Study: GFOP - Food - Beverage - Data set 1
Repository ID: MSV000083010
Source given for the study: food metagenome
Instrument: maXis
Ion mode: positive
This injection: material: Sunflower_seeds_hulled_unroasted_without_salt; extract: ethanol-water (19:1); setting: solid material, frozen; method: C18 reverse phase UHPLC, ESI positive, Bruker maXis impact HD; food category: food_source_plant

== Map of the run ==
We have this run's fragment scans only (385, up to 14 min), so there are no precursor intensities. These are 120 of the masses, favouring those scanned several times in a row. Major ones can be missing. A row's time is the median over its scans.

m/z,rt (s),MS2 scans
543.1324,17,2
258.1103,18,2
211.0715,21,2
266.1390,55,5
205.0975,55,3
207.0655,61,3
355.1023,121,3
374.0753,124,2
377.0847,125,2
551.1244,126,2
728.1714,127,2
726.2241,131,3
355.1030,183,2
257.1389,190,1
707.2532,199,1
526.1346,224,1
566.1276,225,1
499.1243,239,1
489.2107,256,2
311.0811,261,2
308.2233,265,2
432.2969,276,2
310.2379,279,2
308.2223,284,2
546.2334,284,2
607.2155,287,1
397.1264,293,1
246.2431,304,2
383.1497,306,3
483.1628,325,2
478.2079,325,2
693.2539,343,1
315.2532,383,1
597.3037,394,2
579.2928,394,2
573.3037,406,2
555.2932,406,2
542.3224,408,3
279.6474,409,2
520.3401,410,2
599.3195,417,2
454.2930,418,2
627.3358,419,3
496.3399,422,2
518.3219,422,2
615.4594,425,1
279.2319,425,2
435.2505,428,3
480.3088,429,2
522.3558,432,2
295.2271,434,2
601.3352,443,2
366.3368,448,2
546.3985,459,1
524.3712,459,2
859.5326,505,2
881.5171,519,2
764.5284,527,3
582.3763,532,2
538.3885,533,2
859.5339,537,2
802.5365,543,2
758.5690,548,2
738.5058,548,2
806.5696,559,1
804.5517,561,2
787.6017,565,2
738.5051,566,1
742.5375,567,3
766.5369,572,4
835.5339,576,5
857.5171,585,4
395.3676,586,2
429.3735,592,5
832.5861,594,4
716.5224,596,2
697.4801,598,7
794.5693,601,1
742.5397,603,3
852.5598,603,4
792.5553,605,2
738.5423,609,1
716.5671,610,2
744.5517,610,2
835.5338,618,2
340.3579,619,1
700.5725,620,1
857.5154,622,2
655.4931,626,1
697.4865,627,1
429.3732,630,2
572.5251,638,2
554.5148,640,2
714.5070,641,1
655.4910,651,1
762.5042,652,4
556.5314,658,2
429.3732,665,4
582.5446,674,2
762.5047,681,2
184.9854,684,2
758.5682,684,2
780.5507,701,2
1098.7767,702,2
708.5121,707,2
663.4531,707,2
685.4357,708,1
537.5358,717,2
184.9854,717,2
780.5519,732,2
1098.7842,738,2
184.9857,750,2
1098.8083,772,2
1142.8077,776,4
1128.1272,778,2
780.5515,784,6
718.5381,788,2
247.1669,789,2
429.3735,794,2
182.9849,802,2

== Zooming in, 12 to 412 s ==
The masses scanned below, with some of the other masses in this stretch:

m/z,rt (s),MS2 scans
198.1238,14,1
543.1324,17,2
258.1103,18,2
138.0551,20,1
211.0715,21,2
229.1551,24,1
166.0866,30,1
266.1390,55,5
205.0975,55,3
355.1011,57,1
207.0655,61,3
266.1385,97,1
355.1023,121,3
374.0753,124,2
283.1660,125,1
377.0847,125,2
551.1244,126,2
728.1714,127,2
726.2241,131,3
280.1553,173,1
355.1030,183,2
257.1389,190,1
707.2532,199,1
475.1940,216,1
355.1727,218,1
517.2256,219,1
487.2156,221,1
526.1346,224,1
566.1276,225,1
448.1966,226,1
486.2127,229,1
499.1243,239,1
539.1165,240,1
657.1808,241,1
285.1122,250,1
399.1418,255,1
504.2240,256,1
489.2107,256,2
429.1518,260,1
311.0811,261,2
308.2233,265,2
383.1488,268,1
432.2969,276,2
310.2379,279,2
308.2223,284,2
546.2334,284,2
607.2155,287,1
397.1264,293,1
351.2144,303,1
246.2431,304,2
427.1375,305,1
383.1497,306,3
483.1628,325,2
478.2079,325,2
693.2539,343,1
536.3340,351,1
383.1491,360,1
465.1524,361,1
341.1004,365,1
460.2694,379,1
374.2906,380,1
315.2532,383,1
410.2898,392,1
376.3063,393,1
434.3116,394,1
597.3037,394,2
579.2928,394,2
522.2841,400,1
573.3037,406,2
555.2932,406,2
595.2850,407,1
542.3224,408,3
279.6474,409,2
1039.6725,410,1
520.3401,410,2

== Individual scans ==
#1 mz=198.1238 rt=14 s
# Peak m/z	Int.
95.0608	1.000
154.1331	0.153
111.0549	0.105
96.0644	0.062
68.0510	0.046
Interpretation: The ion is C9H16N3O2+. (p = 0.98).
Assigned peaks: 95.0608 C5H7N2+; 111.0549 C5H7N2O+; 154.1331 C8H16N3+
Structure candidates for C9H15N3O2 [M+H]+, most likely first: 0.36 Hercynine, C[N+](C)(C)C(Cc1cnc[nH]1)C(=O)[O-]; 0.03 CC(CC(=O)O)NCCc1c[nH]cn1; 0.61 not listed

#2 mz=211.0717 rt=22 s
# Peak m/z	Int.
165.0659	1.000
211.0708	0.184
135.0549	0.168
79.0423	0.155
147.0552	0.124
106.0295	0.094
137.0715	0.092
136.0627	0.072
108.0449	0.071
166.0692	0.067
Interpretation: The ion is C9H11N2O4+. (p = 1.00). Likely class: Pyridines and derivatives.
Assigned peaks: 79.0423 C5H5N+•; 106.0295 C6H4NO+; 108.0449 C6H6NO+; 135.0549 C7H7N2O+; 137.0715 C7H9N2O+; 147.0552 C8H7N2O+; 165.0659 C8H9N2O2+; 211.0708 C9H11N2O4+ (precursor)

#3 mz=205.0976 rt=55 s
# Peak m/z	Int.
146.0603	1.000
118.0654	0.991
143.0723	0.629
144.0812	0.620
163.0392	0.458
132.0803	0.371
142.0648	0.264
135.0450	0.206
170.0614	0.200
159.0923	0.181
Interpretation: Likely Tryptophan, NC(Cc1c[nH]c2ccccc12)C(=O)O (C11H12N2O2, [M+H]+). (p = 0.71). Likely class: Indoles and derivatives.
Assigned peaks: 118.0654 C8H8N+ (*c1c[nH]c2ccccc12); 132.0803 C9H10N+ (*Cc1c[nH]c2ccccc12); 135.0450 C8H7O2+; 142.0648 C10H8N+; 143.0723 C10H9N+•; 144.0812 C10H10N+; 146.0603 C9H8NO+; 159.0923 C10H11N2+ tryptophan immonium
Structure candidates for C11H12N2O2 [M+H]+, most likely first: 0.71 Tryptophan, NC(Cc1c[nH]c2ccccc12)C(=O)O; 0.29 not listed

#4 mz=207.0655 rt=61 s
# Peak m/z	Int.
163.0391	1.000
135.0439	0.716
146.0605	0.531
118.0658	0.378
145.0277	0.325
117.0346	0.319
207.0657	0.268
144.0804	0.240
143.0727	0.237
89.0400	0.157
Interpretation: Tentatively 2-hydroxyethyl (E)-3-(3,4-dihydroxyphenyl)prop-2-enoate, O=C(C=Cc1ccc(O)c(O)c1)OCCO (C11H12O5, [M+H-H2O]+). (p = 0.53).
Assigned peaks: 135.0439 C8H7O2+; 145.0277 C9H5O2+; 163.0391 C9H7O3+; 207.0657 C11H11O4+ (precursor)
Structure candidates, most likely first: 0.53 2-hydroxyethyl (E)-3-(3,4-dihydroxyphenyl)prop-2-enoate, O=C(C=Cc1ccc(O)c(O)c1)OCCO as [M+H-H2O]+; 0.06 Vinyl caffeate, C=COC(=O)C=Cc1ccc(O)c(O)c1 as [M+H]+; 0.41 not listed

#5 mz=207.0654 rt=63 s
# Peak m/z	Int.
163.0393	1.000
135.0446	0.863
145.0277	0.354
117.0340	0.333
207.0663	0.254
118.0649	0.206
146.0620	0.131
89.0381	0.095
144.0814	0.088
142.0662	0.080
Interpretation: Likely formula C11H12O5 ([M+H-H2O]+, ion C11H11O4+). A better scan would help confirm this. (p = 0.79).
Assigned peaks: 89.0381 C7H5+; 117.0340 C8H5O+; 135.0446 C8H7O2+; 145.0277 C9H5O2+; 163.0393 C9H7O3+; 207.0663 C11H11O4+ (precursor)
Structure candidates, most likely first: 0.37 2-hydroxyethyl (E)-3-(3,4-dihydroxyphenyl)prop-2-enoate, O=C(C=Cc1ccc(O)c(O)c1)OCCO as [M+H-H2O]+; 0.04 Vinyl caffeate, C=COC(=O)C=Cc1ccc(O)c(O)c1 as [M+H]+; 0.59 not listed

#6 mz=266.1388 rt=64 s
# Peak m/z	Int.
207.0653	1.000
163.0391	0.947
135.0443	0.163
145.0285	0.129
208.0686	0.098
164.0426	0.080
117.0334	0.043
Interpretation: Caffeoylcholine, C14H20NO4, [M]+, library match (level 2). SMILES C[N+](C)(C)CCOC(=O)C=Cc1ccc(O)c(O)c1.
Assigned peaks: 117.0334 C8H5O+; 135.0443 C8H7O2+ (*C=Cc1ccc(O)c(O)c1); 145.0285 C9H5O2+; 163.0391 C9H7O3+ caffeoyl acylium; 207.0653 C11H11O4+ (*CCOC(=O)C=Cc1ccc(O)c(O)c1)

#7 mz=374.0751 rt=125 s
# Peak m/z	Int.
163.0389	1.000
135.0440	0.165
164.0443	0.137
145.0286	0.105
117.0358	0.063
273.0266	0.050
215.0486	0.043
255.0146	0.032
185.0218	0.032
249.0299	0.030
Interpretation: Ranked ion formulas (unconfirmed): C18H13N3NaO5+ 0.12.

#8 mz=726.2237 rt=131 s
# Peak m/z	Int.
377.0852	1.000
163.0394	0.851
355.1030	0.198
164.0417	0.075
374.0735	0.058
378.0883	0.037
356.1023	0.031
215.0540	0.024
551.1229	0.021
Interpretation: Tentatively Chlorogenic Acid, O=C(C=Cc1ccc(O)c(O)c1)OC1CC(O)(C(=O)O)CC(O)C1O (C16H18O9, [2M+NH4]+). This ion alone may not settle the call. (p = 0.55).
Assigned peaks: 163.0394 C9H7O3+; 355.1030 C16H19O9+

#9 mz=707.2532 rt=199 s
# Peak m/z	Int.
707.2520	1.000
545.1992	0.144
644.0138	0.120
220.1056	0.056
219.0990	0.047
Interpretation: Likely formula C32H44O16 ([M+Na]+, ion C32H44NaO16+). (p = 0.90). Likely class: Lignan glycosides.
Assigned peaks: 219.0990 C11H16NaO3+; 545.1992 C26H34NaO11+; 707.2520 C32H44NaO16+ (precursor)

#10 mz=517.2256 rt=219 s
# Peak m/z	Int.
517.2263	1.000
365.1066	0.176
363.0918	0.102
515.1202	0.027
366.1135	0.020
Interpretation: Likely formula C22H38O12 ([M+Na]+, ion C22H38NaO12+). (p = 0.70).
Assigned peaks: 363.0918 C14H19O11+; 365.1066 C12H22NaO11+; 517.2263 C22H38NaO12+ (precursor)

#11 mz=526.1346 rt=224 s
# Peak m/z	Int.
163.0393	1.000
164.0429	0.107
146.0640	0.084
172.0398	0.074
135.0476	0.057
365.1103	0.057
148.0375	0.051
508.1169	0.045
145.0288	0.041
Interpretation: Ion formula probably C26H24NO11+. (p = 0.83).
Assigned peaks: 145.0288 C9H5O2+; 163.0393 C9H7O3+; 172.0398 C10H6NO2+

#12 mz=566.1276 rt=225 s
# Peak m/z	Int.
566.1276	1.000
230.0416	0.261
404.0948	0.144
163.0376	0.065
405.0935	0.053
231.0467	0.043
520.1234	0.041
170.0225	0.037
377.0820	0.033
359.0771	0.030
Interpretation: Likely formula C26H25NO12 ([M+Na]+, ion C26H25NNaO12+). (p = 0.97). Likely class: Organooxygen compounds.
Assigned peaks: 163.0376 C7H8NaO3+; 230.0416 C10H9NNaO4+; 359.0771 C18H15O8+; 377.0820 C25H13O4+; 404.0948 C17H19NNaO9+; 405.0935 C21H18NaO7+; 520.1234 C25H23NNaO10+; 566.1276 C26H25NNaO12+ (precursor)
Structure candidates for C26H25NO12 [M+Na]+, most likely first: 0.26 O=C(C=Cc1ccc(O)c(O)c1)OC1CC(O)(C(=O)O)CC(OC(=O)CC2(O)C(=O)Nc3ccccc32)C1O; 0.24 O=C(C=Cc1ccc(O)c(O)c1)OC1CC(O)(C(=O)O)CC(O)C1OC(=O)CC1(O)C(=O)Nc2ccccc21; 0.03 O=C(C=Cc1ccc(O)c(O)c1)OC1C(O)CC(O)(C(=O)O)CC1OC(=O)CC1(O)C(=O)Nc2ccccc21 (in silico); 0.47 not listed

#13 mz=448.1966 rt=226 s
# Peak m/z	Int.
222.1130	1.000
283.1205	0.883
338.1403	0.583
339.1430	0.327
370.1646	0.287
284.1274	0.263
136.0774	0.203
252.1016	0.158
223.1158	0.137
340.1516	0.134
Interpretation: Ion formula probably C23H30NO8+. (p = 0.52).
Assigned peaks: 222.1130 C12H16NO3+; 252.1016 C16H14NO2+; 283.1205 C17H17NO3+•; 284.1274 C17H18NO3+; 338.1403 C20H20NO4+; 339.1430 C17H23O7+; 340.1516 C17H24O7+•; 370.1646 C21H24NO5+

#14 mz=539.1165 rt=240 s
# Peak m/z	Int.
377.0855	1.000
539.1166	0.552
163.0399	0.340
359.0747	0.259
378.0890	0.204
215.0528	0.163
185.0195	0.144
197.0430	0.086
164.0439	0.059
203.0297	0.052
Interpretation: [M+Na]+ of C25H24O12: Isochlorogenic acid A, O=C(C=Cc1ccc(O)c(O)c1)OC1CC(O)(C(=O)O)CC(OC(=O)C=Cc2ccc(O)c(O)c2)C1O, or an isomer much like it. (p = 0.93). Likely class: Organooxygen compounds.
Assigned peaks: 163.0399 C9H7O3+; 197.0430 C7H10NaO5+; 215.0528 C7H12NaO6+; 359.0747 C16H16NaO8+; 377.0855 C16H18NaO9+; 539.1166 C25H24NaO12+ (precursor)
Structure candidates for C25H24O12 [M+Na]+, most likely first: 0.37 Isochlorogenic acid A, O=C(C=Cc1ccc(O)c(O)c1)OC1CC(O)(C(=O)O)CC(OC(=O)C=Cc2ccc(O)c(O)c2)C1O; 0.10 3,4-di-O-caffeoylquinic acid, O=C(C=Cc1ccc(O)c(O)c1)OC1CC(O)(C(=O)O)CC(O)C1OC(=O)C=Cc1ccc(O)c(O)c1; 0.08 Cynarin, O=C(C=Cc1ccc(O)c(O)c1)OC1CC(OC(=O)C=Cc2ccc(O)c(O)c2)(C(=O)O)CC(O)C1O; 0.04 1,4-Dicaffeoylquinic acid, O=C(C=Cc1ccc(O)c(O)c1)OC1C(O)CC(OC(=O)C=Cc2ccc(O)c(O)c2)(C(=O)O)CC1O; 0.41 not listed

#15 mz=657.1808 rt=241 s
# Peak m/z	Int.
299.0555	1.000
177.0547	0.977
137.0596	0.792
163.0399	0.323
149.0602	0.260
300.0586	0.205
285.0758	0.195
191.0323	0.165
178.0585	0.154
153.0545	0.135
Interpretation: Likely formula C32H32O15 ([M+H]+, ion C32H33O15+). (p = 0.87).
Assigned peaks: 137.0596 C8H9O2+; 149.0602 C9H9O2+; 153.0545 C8H9O3+; 163.0399 C9H7O3+; 177.0547 C10H9O3+; 285.0758 C16H13O5+; 299.0555 C16H11O6+

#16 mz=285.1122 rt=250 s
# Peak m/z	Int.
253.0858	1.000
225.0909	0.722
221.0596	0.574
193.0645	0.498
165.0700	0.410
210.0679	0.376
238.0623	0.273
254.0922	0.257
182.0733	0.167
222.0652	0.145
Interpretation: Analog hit: 3,4,6-trimethoxyphenanthrene-2,7-diol | COc1cc2c(ccc3cc(O)c(OC)c(OC)c32)cc1O | [M+H]+ | delta -15.9949 | -O. 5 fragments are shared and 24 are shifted. Formula C17H16O4, [M+H]+. Treat the relationship as a lead only.
Assigned peaks: 165.0700 C13H9+; 182.0733 C13H10O+•; 193.0645 C14H9O+; 210.0679 C14H10O2+•; 225.0909 C15H13O2+; 238.0623 C15H10O3+•; 253.0858 C16H13O3+

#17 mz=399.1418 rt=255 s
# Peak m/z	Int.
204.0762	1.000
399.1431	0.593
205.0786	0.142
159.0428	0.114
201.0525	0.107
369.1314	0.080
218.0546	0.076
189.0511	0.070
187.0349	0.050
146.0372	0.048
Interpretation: Likely formula C20H24O7 ([M+Na]+, ion C20H24NaO7+). (p = 0.99).
Assigned peaks: 159.0428 C8H8NaO2+; 201.0525 C10H10NaO3+; 204.0762 C10H13NaO3+•; 369.1314 C19H22NaO6+; 399.1431 C20H24NaO7+ (precursor)
Structure candidates for C20H24O7 [M+Na]+, most likely first: 0.21 COc1cc(C(=O)C(CO)Oc2ccc(CCCO)cc2OC)ccc1O (in silico); 0.79 not listed

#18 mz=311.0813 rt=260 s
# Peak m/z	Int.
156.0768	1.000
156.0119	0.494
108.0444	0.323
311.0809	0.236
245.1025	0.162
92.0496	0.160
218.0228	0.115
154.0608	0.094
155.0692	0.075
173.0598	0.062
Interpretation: Likely Sulfadimethoxine, COc1cc(NS(=O)(=O)c2ccc(N)cc2)nc(OC)n1 (C12H14N4O4S, [M+H]+). (p = 0.79). Likely class: Benzene and substituted derivatives.
Assigned peaks: 92.0496 C6H6N+ (*c1ccc(N)cc1); 108.0444 C6H6NO+; 154.0608 C6H8N3O2+ (*Nc1cc(OC)nc(OC)n1); 156.0119 C6H6NO2S+ (*S(=O)(=O)c1ccc(N)cc1); 156.0768 C6H10N3O2+ (*Nc1cc(OC)nc(OC)n1); 218.0228 C6H8N3O4S+ (*S(=O)(=O)Nc1cc(OC)nc(OC)n1); 311.0809 C12H15N4O4S+ (precursor)
Structure candidates for C12H14N4O4S [M+H]+, most likely first: 0.79 Sulfadimethoxine, COc1cc(NS(=O)(=O)c2ccc(N)cc2)nc(OC)n1; 0.09 sulphamoprine, COc1cc(OC)nc(NS(=O)(=O)c2ccc(N)cc2)n1; 0.05 Sulfadoxine, COc1ncnc(NS(=O)(=O)c2ccc(N)cc2)c1OC; 0.07 not listed

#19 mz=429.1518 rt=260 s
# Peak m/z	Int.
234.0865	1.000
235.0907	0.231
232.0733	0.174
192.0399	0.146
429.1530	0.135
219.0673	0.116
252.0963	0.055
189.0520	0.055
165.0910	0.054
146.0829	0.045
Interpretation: Likely formula C21H26O8 ([M+Na]+, ion C21H26NaO8+). (p = 0.91).
Assigned peaks: 165.0910 C10H13O2+; 189.0520 C9H10NaO3+; 192.0399 C8H9NaO4+•; 232.0733 C13H12O4+•; 234.0865 C11H15NaO4+•; 429.1530 C21H26NaO8+ (precursor)

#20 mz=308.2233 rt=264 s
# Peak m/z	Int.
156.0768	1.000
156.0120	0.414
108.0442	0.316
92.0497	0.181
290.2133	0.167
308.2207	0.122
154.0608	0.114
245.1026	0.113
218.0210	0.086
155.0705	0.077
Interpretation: Likely formula C18H29NO3 ([M+H]+, ion C18H30NO3+).

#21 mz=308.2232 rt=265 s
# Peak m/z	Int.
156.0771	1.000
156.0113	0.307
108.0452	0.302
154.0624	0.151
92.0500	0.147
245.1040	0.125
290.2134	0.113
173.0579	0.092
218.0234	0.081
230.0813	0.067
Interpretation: The ion is C18H30NO3+. A better scan would help confirm this.

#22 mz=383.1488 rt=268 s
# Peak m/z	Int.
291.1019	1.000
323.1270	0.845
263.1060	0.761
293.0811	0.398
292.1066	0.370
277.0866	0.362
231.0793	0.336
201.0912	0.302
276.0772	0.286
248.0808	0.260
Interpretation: Likely formula C22H22O6 ([M+H]+, ion C22H23O6+). (p = 0.78).
Assigned peaks: 201.0912 C13H13O2+; 263.1060 C18H15O2+; 277.0866 C18H13O3+; 291.1019 C19H15O3+; 293.0811 C18H13O4+; 323.1270 C20H19O4+
Structure candidates, most likely first: 0.07 COc1cc(-c2c(C)c(COC(C)=O)cc3cc(OC)c(O)cc23)ccc1O as [M+H]+ (in silico); 0.03 COc1cc(C2Oc3c(OC)cc(C=CCO)cc3C2COC(C)=O)ccc1O as [M+H-H2O]+ (in silico); 0.90 not listed

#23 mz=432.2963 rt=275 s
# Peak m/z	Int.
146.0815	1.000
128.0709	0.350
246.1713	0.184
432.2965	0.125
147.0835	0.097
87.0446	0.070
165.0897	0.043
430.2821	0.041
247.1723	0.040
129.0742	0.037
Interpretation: Ranked ion formulas (unconfirmed): C22H42NO7+ 0.59. If C22H42NO7+: fragment formulas: 146.0815 C6H12NO3+, 128.0709 C6H10NO2+, 87.0446 C4H7O2+.

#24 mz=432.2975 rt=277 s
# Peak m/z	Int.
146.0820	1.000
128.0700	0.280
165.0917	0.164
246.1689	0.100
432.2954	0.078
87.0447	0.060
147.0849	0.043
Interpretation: Low-mass fragments fit 165.0917 C10H13O2+, 87.0447 C4H7O2+.

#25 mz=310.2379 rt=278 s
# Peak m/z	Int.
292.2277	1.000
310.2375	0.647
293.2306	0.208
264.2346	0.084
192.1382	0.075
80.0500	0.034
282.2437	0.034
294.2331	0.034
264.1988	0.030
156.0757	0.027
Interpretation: The ion is C18H32NO3+. (p = 1.00).
Assigned peaks: 192.1382 C12H18NO+; 292.2277 C18H30NO2+; 310.2375 C18H32NO3+ (precursor)

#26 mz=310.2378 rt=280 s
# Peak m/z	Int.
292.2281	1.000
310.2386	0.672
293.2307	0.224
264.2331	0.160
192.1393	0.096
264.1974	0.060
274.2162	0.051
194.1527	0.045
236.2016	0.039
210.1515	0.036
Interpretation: The ion is C18H32NO3+. A better scan would help confirm this. (p = 0.95).
Assigned peaks: 192.1393 C12H18NO+; 264.2331 C17H30NO+; 274.2162 C18H28NO+; 292.2281 C18H30NO2+; 310.2386 C18H32NO3+ (precursor)

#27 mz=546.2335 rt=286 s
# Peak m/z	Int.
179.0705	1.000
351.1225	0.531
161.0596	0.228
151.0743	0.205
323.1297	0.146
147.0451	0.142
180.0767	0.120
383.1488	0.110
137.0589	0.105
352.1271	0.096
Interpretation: Ion formula probably C28H36NO10+. This ion alone may not settle the call. (p = 0.71).
Assigned peaks: 137.0589 C8H9O2+; 147.0451 C9H7O2+; 161.0596 C10H9O2+; 179.0705 C10H11O3+; 351.1225 C21H19O5+; 383.1488 C22H23O6+

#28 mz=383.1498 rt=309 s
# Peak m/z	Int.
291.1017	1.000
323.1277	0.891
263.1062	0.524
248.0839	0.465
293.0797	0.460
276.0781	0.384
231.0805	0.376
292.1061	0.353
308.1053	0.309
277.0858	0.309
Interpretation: Likely formula C22H22O6 ([M+H]+, ion C22H23O6+). (p = 0.78).
Assigned peaks: 231.0805 C17H11O+; 248.0839 C17H12O2+•; 263.1062 C18H15O2+; 276.0781 C18H12O3+•; 277.0858 C18H13O3+; 291.1017 C19H15O3+; 308.1053 C19H16O4+•; 323.1277 C20H19O4+
Structure candidates, most likely first: 0.07 COc1cc(-c2c(C)c(COC(C)=O)cc3cc(OC)c(O)cc23)ccc1O as [M+H]+ (in silico); 0.03 COc1cc(C2Oc3c(OC)cc(C=CCO)cc3C2COC(C)=O)ccc1O as [M+H-H2O]+ (in silico); 0.90 not listed

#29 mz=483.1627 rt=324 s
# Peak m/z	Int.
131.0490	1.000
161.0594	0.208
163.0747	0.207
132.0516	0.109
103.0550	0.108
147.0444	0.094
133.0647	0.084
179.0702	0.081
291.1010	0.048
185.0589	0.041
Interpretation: Likely formula C24H28O9 ([M+Na]+, ion C24H28NaO9+). (p = 0.97). Likely class: Phenols.
Assigned peaks: 103.0550 C8H7+; 131.0490 C9H7O+; 133.0647 C9H9O+; 147.0444 C9H7O2+; 161.0594 C10H9O2+; 163.0747 C10H11O2+; 179.0702 C10H11O3+; 185.0589 C12H9O2+; 291.1010 C19H15O3+
Structure candidates for C24H28O9 [M+Na]+, most likely first: 0.50 COc1cc(C(O)C(COC(C)=O)Oc2ccc(C=CCOC(C)=O)cc2OC)ccc1O; 0.04 COc1cc(C(O)C(COC(C)=O)Oc2ccc(C=CCOC(C)=O)cc2)cc(OC)c1O; 0.46 not listed

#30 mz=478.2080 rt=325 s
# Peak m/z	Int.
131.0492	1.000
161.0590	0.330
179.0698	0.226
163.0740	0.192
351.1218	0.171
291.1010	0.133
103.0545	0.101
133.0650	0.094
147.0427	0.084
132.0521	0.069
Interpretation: Elutes with scan 29, and the two masses fit one molecule, C24H28O9, as [M+Na]+ there and [M+NH4]+ here. So this ion is probably C24H32NO9+.
Assigned peaks: 103.0545 C8H7+; 131.0492 C9H7O+; 133.0650 C9H9O+; 161.0590 C10H9O2+; 179.0698 C10H11O3+; 351.1218 C21H19O5+

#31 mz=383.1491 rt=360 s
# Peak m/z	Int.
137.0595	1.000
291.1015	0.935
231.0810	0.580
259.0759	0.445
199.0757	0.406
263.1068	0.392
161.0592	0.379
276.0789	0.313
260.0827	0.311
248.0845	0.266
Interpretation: The ion is C22H23O6+. (p = 1.00).
Assigned peaks: 137.0595 C8H9O2+; 161.0592 C10H9O2+; 199.0757 C13H11O2+; 231.0810 C17H11O+; 260.0827 C18H12O2+•; 263.1068 C18H15O2+; 276.0789 C18H12O3+•; 291.1015 C19H15O3+

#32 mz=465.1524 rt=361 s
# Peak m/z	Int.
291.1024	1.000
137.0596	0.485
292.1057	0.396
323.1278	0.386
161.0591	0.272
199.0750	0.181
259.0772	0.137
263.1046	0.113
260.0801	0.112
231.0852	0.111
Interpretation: Tentatively Dimeric coniferyl acetate, COc1cc(C2Oc3c(OC)cc(C=CCOC(C)=O)cc3C2COC(C)=O)ccc1O (C24H26O8, [M+Na]+). (p = 0.62).
Assigned peaks: 137.0596 C8H9O2+; 161.0591 C10H9O2+; 199.0750 C13H11O2+; 260.0801 C16H13NaO2+•; 263.1046 C16H16NaO2+; 291.1024 C19H15O3+; 323.1278 C20H19O4+
Structure candidates for C24H26O8 [M+Na]+, most likely first: 0.62 Dimeric coniferyl acetate, COc1cc(C2Oc3c(OC)cc(C=CCOC(C)=O)cc3C2COC(C)=O)ccc1O; 0.38 not listed

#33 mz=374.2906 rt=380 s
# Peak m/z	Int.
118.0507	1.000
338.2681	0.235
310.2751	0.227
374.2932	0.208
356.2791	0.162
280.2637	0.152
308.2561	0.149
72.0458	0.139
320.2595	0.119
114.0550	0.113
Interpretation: Likely formula C20H39NO5 ([M+H]+, ion C20H40NO5+). (p = 0.82).
Assigned peaks: 114.0550 C5H8NO2+; 118.0507 C4H8NO3+; 280.2637 C18H34NO+; 310.2751 C19H36NO2+; 320.2595 C20H34NO2+; 338.2681 C20H36NO3+; 356.2791 C20H38NO4+; 374.2932 C20H40NO5+ (precursor)

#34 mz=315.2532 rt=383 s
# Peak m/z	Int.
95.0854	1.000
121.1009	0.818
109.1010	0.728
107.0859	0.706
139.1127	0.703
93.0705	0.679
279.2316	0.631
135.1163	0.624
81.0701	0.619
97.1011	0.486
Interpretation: Likely formula C18H34O4 ([M+H]+, ion C18H35O4+). (p = 0.86).
Assigned peaks: 81.0701 C6H9+; 93.0705 C7H9+; 95.0854 C7H11+; 97.1011 C7H13+; 107.0859 C8H11+; 109.1010 C8H13+; 121.1009 C9H13+; 135.1163 C10H15+; 139.1127 C9H15O+; 279.2316 C18H31O2+
Structure candidates for C18H34O4 [M+H]+, most likely first: 0.11 18-hydroxy-(9,10)-epoxy-octadecanoate, O=C(O)CCCCCCCC1OC1CCCCCCCCO; 0.89 not listed

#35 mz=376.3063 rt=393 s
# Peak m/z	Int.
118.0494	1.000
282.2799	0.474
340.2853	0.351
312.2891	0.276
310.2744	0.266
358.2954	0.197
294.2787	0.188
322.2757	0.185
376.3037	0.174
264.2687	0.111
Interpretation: Likely formula C20H41NO5 ([M+H]+, ion C20H42NO5+). (p = 0.94). Likely class: Carboxylic acids and derivatives.
Assigned peaks: 118.0494 C4H8NO3+; 264.2687 C18H34N+; 282.2799 C18H36NO+; 294.2787 C19H36NO+; 310.2744 C19H36NO2+; 312.2891 C19H38NO2+; 340.2853 C20H38NO3+; 358.2954 C20H40NO4+; 376.3037 C20H42NO5+ (precursor)
Structure candidates for C20H41NO5 [M+H]+, most likely first: 0.19 CCCCCCCCCCCCCCC(O)C(O)C(CO)NCC(=O)O (in silico); 0.81 not listed

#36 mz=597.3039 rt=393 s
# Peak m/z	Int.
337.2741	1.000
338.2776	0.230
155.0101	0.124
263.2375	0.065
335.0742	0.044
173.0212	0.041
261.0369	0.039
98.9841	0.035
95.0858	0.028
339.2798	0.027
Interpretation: Tentatively the lipid LPI 18:2 (C27H49O12P, [M+H]+). (p = 0.67).
Assigned peaks: 155.0101 C3H8O5P+; 173.0212 C3H10O6P+; 263.2375 C18H31O+; 335.0742 C9H20O11P+; 337.2741 C21H37O3+

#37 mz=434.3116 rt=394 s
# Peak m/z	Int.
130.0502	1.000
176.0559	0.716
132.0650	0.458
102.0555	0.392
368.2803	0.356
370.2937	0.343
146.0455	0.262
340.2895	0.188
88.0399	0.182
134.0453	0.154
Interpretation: Likely formula C22H43NO7 ([M+H]+, ion C22H44NO7+). (p = 0.97).
Assigned peaks: 88.0399 C3H6NO2+; 102.0555 C4H8NO2+; 130.0502 C5H8NO3+; 132.0650 C5H10NO3+; 134.0453 C4H8NO4+; 146.0455 C5H8NO4+; 176.0559 C6H10NO5+; 368.2803 C21H38NO4+
Structure candidates for C22H43NO7 [M+H]+, most likely first: 0.07 CCCCCCCCCCCCCCC(O)C(O)C(CO)N(CC(=O)O)CC(=O)O (in silico); 0.05 CCCCCCCCCCCCCCC(O)C(O)C(CO)NC(CC(=O)O)C(=O)O (in silico); 0.88 not listed

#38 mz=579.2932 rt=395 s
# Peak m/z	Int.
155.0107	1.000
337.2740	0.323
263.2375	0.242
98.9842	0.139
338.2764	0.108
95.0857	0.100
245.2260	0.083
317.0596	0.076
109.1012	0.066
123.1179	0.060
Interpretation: Comes out with scan 36, and together they fit one molecule, C27H49O12P, as [M+H]+ there and [M+H-H2O]+ here. The ion is then C27H48O11P+.
Assigned peaks: 95.0857 C7H11+; 98.9842 H4O4P+; 109.1012 C8H13+; 123.1179 C9H15+; 155.0107 C3H8O5P+; 245.2260 C18H29+; 263.2375 C18H31O+; 337.2740 C21H37O3+

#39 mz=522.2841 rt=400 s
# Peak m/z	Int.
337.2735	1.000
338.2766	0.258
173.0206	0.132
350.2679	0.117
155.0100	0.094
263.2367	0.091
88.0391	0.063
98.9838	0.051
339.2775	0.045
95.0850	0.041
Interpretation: The ion is C24H45NO9P+. (p = 1.00). Likely class: Glycerophospholipids.
Assigned peaks: 88.0391 C3H6NO2+; 95.0850 C7H11+; 98.9838 H4O4P+; 155.0100 C3H8O5P+; 173.0206 C3H10O6P+; 263.2367 C18H31O+; 337.2735 C21H37O3+

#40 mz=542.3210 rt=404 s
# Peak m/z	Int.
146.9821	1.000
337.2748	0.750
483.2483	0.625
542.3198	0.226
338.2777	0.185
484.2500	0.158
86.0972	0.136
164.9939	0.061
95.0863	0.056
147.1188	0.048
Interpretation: Likely formula C26H50NO7P ([M+Na]+, ion C26H50NNaO7P+). (p = 0.99). Likely class: Glycerophospholipids.
Assigned peaks: 86.0972 C5H12N+; 95.0863 C7H11+; 146.9821 C2H5NaO4P+; 337.2748 C21H37O3+; 483.2483 C23H41NaO7P+; 542.3198 C26H50NNaO7P+ (precursor)

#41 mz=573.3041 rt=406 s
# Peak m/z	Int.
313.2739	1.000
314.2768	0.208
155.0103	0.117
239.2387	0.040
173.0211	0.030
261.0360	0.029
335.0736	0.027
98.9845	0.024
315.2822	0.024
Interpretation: Probably LPI 16:0, C25H49O12P, as [M+H]+. (p = 0.90).
Assigned peaks: 155.0103 C3H8O5P+; 313.2739 C19H37O3+

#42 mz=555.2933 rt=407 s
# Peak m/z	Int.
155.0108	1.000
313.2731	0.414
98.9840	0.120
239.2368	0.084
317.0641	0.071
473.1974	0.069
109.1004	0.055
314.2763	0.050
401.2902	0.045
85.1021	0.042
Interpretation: Probably LPI 16:0, C25H49O12P, as [M+H-H2O]+. (p = 0.81).
Assigned peaks: 85.1021 C6H13+; 98.9840 H4O4P+; 109.1004 C8H13+; 155.0108 C3H8O5P+; 239.2368 C16H31O+; 313.2731 C19H37O3+; 317.0641 C9H18O10P+; 401.2902 C22H41O6+

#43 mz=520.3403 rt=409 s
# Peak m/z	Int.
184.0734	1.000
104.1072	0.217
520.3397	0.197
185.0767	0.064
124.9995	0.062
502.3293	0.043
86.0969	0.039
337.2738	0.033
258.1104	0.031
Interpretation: Comes out with scan 40, and together they fit one molecule, C26H50NO7P, as [M+Na]+ there and [M+H]+ here. Fragments are those of a lysophosphatidylcholine. Mass fits LPC 18:2, C26H50NO7P, as [M+H]+.
Assigned peaks: 104.1072 C5H14NO+; 124.9995 C2H6O4P+; 184.0734 C5H15NO4P+; 502.3293 C26H49NO6P+; 520.3397 C26H51NO7P+ (precursor)

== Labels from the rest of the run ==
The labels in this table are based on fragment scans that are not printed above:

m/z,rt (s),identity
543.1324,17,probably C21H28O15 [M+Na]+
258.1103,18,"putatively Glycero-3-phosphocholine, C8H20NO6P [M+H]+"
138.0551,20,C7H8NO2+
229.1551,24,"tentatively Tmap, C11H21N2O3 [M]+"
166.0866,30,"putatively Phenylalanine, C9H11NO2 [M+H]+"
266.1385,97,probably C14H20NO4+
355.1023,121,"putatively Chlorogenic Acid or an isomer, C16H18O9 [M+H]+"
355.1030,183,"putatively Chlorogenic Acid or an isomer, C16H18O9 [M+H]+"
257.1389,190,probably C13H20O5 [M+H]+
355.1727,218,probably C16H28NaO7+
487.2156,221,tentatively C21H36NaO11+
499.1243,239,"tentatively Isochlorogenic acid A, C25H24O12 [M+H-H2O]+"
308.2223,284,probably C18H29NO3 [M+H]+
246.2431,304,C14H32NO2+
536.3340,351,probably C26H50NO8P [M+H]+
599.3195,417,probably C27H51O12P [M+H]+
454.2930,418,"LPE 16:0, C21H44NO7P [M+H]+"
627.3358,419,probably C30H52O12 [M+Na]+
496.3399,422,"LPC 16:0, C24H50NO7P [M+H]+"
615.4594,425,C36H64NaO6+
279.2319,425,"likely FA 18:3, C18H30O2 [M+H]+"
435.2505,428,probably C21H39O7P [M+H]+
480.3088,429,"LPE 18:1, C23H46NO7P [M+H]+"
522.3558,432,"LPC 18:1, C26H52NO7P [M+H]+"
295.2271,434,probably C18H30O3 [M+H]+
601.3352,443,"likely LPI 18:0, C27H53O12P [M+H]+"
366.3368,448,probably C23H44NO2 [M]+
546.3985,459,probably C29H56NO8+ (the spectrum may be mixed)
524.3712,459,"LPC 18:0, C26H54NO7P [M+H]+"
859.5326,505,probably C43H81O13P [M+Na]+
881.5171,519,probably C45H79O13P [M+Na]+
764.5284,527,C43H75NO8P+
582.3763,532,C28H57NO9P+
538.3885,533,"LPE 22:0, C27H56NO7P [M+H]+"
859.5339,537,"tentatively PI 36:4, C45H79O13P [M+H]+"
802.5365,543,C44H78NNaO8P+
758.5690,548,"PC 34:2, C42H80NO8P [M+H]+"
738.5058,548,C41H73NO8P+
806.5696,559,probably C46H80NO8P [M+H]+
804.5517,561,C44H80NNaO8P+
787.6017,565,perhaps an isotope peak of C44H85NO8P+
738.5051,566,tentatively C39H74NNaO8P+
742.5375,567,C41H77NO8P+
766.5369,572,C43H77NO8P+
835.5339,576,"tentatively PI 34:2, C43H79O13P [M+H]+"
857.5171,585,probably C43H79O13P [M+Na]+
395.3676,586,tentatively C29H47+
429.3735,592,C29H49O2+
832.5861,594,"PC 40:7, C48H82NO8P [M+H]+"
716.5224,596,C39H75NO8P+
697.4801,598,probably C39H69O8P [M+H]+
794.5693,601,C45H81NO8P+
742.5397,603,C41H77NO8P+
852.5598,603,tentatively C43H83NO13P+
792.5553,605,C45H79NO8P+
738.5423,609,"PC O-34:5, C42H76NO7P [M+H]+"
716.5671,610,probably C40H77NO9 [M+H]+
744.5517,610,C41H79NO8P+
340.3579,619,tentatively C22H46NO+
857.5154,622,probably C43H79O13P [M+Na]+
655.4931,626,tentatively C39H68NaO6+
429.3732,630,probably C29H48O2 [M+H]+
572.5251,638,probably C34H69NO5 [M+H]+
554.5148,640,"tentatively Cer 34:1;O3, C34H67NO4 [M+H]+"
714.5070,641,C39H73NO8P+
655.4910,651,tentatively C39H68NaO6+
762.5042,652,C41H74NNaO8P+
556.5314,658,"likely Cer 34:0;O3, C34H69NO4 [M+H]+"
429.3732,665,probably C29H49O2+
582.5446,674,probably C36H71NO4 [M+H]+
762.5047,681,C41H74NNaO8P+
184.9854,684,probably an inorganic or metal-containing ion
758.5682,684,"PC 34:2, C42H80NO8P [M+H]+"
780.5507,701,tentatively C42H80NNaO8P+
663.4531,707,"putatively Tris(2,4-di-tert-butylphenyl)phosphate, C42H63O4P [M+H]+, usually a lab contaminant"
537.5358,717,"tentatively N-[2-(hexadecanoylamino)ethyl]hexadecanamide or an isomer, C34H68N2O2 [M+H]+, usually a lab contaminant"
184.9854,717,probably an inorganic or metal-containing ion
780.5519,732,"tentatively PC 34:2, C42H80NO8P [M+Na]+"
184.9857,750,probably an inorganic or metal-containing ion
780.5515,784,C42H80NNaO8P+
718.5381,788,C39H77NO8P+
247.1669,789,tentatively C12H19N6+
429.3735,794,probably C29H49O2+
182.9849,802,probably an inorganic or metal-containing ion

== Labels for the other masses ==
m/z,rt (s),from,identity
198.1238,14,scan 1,C9H16N3O2+
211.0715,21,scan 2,C9H11N2O4+
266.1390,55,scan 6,"putatively Caffeoylcholine, C14H20NO4 [M]+"
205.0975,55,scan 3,"likely Tryptophan, C11H12N2O2 [M+H]+"
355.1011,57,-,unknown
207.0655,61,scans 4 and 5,"tentatively 2-hydroxyethyl (E)-3-(3,4-dihydroxyphenyl)prop-2-enoate, C11H12O5 [M+H-H2O]+"
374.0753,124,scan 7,unknown
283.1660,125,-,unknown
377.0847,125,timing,probably [M+Na]+ of the molecule that gives 355.1023 (putatively Chlorogenic Acid or an isomer)
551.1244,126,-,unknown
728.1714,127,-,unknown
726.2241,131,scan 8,"tentatively Chlorogenic Acid, C16H18O9 [2M+NH4]+"
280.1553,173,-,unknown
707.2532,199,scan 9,probably C32H44O16 [M+Na]+
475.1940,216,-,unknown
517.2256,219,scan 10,probably C22H38O12 [M+Na]+
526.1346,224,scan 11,tentatively C26H24NO11+
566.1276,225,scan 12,probably C26H25NO12 [M+Na]+
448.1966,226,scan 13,tentatively C23H30NO8+
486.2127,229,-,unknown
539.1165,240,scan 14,"Isochlorogenic acid A or an isomer, C25H24O12 [M+Na]+"
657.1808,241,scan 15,probably C32H32O15 [M+H]+
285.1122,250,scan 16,probably C17H16O4 [M+H]+
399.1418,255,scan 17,probably C20H24O7 [M+Na]+
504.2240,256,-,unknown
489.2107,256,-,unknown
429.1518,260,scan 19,probably C21H26O8 [M+Na]+
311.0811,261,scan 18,"likely Sulfadimethoxine, C12H14N4O4S [M+H]+, often an added standard"
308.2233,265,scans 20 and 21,probably C18H29NO3 [M+H]+
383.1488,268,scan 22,probably C22H22O6 [M+H]+
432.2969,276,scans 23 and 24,unknown
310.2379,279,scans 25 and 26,C18H32NO3+
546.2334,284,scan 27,tentatively C28H36NO10+
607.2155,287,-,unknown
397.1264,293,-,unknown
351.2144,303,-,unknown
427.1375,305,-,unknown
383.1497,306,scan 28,probably C22H22O6 [M+H]+
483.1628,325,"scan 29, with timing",probably [M+Na]+ of the molecule that gives 478.2079 (C24H28O9)
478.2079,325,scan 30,probably C24H28O9 [M+NH4]+
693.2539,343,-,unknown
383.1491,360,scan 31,C22H23O6+
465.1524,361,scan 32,"tentatively Dimeric coniferyl acetate, C24H26O8 [M+Na]+"
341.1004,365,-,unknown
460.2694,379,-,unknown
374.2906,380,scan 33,probably C20H39NO5 [M+H]+
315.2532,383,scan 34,probably C18H34O4 [M+H]+
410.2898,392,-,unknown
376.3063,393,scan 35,probably C20H41NO5 [M+H]+
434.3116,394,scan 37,probably C22H43NO7 [M+H]+
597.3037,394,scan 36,"tentatively LPI 18:2, C27H49O12P [M+H]+"
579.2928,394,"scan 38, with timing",probably [M+H-H2O]+ of the molecule that gives 597.3037 (tentatively LPI 18:2)
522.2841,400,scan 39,C24H45NO9P+
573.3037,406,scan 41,"likely LPI 16:0, C25H49O12P [M+H]+"
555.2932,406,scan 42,"likely LPI 16:0, C25H49O12P [M+H-H2O]+"
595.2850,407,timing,probably [M+Na]+ of the molecule that gives 573.3037 (likely LPI 16:0)
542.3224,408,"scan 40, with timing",probably [M+Na]+ of the molecule that gives 520.3401 (LPC 18:2)
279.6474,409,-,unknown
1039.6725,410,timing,probably [2M+H]+ of the molecule that gives 520.3401 (LPC 18:2)
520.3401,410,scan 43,"LPC 18:2, C26H50NO7P [M+H]+"
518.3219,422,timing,probably [M+Na]+ of the molecule that gives 496.3399 (LPC 16:0)
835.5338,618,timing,probably [M+H]+ of the molecule that gives 857.5154 (C43H79O13P)
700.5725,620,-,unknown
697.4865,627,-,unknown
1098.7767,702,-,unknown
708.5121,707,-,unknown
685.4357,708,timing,"probably [M+Na]+ of the molecule that gives 663.4531 (putatively Tris(2,4-di-tert-butylphenyl)phosphate), usually a lab contaminant"
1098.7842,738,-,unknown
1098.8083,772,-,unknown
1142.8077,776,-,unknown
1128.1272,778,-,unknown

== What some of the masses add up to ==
- At 121 s, 2 masses probably come from one molecule, putatively Chlorogenic Acid or an isomer (C16H18O9): 355.1023 [M+H]+ and 377.0847 [M+Na]+.
- At 325 s, 2 masses probably come from one molecule, C24H28O9: 478.2079 [M+NH4]+ and 483.1628 [M+Na]+.
- At 394 s, 2 masses probably come from one molecule, tentatively LPI 18:2 (C27H49O12P): 597.3037 [M+H]+ and 579.2928 [M+H-H2O]+.
- At 406 s, 2 masses probably come from one molecule, likely LPI 16:0 (C25H49O12P): 573.3037 [M+H]+ and 595.2850 [M+Na]+.
- At 410 s, 3 masses probably come from one molecule, LPC 18:2 (C26H50NO7P): 520.3401 [M+H]+, 542.3224 [M+Na]+ and 1039.6725 [2M+H]+.
- At 422 s, 2 masses probably come from one molecule, LPC 16:0 (C24H50NO7P): 496.3399 [M+H]+ and 518.3219 [M+Na]+.
- At 622 s, 2 masses probably come from one molecule, C43H79O13P: 857.5154 [M+Na]+ and 835.5338 [M+H]+.
- At 707 s, 2 masses probably come from one molecule, putatively Tris(2,4-di-tert-butylphenyl)phosphate (C42H63O4P), usually a lab contaminant: 663.4531 [M+H]+ and 685.4357 [M+Na]+.